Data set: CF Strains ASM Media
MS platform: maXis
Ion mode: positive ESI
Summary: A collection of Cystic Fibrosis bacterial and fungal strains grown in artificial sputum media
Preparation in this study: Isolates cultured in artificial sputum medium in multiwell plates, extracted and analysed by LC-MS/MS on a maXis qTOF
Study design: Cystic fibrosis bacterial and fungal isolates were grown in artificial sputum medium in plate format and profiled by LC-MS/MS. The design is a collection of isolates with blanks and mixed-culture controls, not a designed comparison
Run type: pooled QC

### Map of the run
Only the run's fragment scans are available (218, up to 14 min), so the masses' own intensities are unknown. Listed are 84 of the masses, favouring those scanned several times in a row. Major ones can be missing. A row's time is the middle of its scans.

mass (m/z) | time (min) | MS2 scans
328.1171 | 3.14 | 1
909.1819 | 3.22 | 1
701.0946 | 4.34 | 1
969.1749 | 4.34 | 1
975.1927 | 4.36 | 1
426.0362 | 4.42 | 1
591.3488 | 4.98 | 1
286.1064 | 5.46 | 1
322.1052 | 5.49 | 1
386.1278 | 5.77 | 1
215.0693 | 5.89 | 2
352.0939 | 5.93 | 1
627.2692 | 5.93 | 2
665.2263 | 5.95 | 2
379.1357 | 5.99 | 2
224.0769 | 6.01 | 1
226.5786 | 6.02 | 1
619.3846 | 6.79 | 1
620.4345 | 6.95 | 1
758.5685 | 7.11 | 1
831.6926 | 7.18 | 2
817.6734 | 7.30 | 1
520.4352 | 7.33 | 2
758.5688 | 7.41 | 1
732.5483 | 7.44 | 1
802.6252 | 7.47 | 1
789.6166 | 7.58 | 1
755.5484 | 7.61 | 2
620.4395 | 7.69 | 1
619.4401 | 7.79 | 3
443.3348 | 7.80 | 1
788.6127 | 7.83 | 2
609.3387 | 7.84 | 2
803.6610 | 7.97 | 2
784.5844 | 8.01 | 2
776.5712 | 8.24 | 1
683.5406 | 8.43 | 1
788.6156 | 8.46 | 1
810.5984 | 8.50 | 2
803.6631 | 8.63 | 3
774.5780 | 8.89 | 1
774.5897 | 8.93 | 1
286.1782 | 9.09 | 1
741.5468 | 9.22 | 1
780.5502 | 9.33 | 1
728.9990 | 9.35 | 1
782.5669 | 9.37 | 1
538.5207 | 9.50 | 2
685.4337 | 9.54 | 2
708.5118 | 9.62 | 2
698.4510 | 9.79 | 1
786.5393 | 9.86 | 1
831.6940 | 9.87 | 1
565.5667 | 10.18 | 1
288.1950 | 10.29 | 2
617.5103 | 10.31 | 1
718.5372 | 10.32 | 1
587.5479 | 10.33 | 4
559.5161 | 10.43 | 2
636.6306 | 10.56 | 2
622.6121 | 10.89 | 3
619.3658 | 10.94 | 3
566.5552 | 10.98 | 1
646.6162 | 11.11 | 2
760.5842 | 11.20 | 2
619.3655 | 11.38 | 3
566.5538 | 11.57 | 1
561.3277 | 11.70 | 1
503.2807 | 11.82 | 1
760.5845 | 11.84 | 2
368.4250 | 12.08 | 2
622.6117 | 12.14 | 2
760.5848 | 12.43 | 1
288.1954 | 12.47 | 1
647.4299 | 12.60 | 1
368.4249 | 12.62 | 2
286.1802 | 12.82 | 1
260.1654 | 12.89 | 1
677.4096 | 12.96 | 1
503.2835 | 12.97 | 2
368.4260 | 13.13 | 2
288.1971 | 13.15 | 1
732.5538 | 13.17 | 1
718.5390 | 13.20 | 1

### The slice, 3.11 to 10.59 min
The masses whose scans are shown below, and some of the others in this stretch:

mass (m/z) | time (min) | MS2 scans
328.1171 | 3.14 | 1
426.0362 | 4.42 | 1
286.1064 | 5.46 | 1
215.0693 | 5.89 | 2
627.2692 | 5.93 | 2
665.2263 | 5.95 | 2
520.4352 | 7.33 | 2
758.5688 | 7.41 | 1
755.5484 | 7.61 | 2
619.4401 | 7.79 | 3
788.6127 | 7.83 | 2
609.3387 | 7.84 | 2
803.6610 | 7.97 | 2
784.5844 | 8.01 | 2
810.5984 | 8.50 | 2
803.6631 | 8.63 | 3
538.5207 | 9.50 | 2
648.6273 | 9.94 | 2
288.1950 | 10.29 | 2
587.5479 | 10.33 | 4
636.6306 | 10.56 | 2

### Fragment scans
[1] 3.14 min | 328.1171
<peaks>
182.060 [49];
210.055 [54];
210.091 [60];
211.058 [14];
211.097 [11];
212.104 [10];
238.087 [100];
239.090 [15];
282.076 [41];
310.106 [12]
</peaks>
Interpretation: Likely formula C18H17NO5 ([M+H]+, ion C18H18NO5+). Estimated probability 0.89.
Assigned peaks:
- 310.106 = C18H16NO4+ (H2O lost)
- 282.076 = C16H12NO4+ (C2H6O lost)
- 238.087 = C15H12NO2+ (C3H6O3 lost)
- 210.091 = C14H12NO+ (C4H6O4 lost)
- 210.055 = C13H8NO2+ (C5H10O3 lost)
- 182.060 = C12H8NO+ (C6H10O4 lost)

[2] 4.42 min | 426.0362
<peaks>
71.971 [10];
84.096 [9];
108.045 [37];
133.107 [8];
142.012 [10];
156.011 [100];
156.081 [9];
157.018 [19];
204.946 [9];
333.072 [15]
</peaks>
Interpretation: Fragments with one fitting formula: 156.081 C11H10N+. Ranked ion formulas (unconfirmed): C12H17N3O10PS+ 0.09.

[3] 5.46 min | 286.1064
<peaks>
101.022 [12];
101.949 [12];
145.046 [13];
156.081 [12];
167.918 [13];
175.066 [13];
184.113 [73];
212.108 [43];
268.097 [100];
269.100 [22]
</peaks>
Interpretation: Likely formula C16H15NO4 ([M+H]+, ion C16H16NO4+). Estimated probability 0.85.
Assigned peaks:
- 268.097 = C16H14NO3+ (H2O lost)
- 212.108 = C14H14NO+ (C2H2O3 lost)
- 184.113 = C13H14N+ (C3H2O4 lost)
- 156.081 = C11H10N+ (C5H6O4 lost)
- 101.022 = C4H5O3+ (C12H11NO lost)
Structure candidates for C16H15NO4 [M+H]+, most likely first:
- Coumarin 343, O=C(O)c1cc2cc3c4c(c2oc1=O)CCCN4CCC3, p=0.50
- not listed, p=0.50

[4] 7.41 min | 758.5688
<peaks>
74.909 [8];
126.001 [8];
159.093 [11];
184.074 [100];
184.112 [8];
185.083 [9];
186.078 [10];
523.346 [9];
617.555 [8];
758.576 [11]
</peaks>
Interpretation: The ion is C42H81NO8P+. Estimated probability 1.00. Likely class: Glycerophospholipids.
Assigned peaks:
- 758.576 = C42H81NO8P+ precursor
- 617.555 = C40H73O4+ (C2H8NO4P lost)
- 184.112 = C13H14N+
- 184.074 = C5H15NO4P+

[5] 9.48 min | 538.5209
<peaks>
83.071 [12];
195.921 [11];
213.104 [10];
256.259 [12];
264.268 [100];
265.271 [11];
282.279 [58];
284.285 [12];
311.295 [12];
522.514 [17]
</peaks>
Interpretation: Lipid: Cer 18:1;O2/16:0 (C34H67NO3, [M+H]+).
Assigned peaks:
- 311.295 = C20H39O2+
- 282.279 = C18H36NO+
- 264.268 = C18H34N+

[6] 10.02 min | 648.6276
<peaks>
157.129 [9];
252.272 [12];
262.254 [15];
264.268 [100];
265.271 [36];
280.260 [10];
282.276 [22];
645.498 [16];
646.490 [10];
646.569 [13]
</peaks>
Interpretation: Cer 18:1;O2/24:1, C42H81NO3, [M+H]+; ceramide by its class-specific fragments. Double-bond positions are not determined.
Assigned peaks:
- 264.268 = C18H34N+
- 262.254 = C18H32N+

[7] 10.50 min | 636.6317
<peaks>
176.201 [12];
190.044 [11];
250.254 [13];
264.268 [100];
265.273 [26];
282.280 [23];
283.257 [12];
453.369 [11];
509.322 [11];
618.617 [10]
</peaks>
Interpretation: Lipid: Cer 18:1;O2/23:0 (C41H81NO3, [M+H]+).
Assigned peaks:
- 618.617 = C41H80NO2+ (H2O lost)
- 282.280 = C18H36NO+
- 264.268 = C18H34N+
- 250.254 = C17H32N+

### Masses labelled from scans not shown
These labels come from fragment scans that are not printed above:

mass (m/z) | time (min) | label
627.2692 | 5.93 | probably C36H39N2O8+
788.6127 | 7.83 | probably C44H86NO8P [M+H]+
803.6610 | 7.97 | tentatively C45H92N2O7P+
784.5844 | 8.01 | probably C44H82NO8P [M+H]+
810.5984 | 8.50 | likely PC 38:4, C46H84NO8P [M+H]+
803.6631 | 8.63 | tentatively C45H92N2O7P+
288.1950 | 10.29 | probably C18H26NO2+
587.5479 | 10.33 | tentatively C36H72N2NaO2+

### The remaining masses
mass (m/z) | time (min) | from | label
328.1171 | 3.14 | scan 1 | probably C18H17NO5 [M+H]+
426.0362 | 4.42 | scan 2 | unlabelled
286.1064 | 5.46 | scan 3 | probably C16H15NO4 [M+H]+
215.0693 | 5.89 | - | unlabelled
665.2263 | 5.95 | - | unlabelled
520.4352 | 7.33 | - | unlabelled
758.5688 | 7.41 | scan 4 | C42H81NO8P+
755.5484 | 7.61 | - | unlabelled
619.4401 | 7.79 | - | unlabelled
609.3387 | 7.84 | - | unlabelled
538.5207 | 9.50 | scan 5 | Cer 18:1;O2/16:0, C34H67NO3 [M+H]+
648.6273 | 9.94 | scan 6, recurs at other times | Cer 18:1;O2/24:1, C42H81NO3 [M+H]+ (perhaps background, or a peak's tail)
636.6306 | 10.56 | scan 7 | Cer 18:1;O2/23:0, C41H81NO3 [M+H]+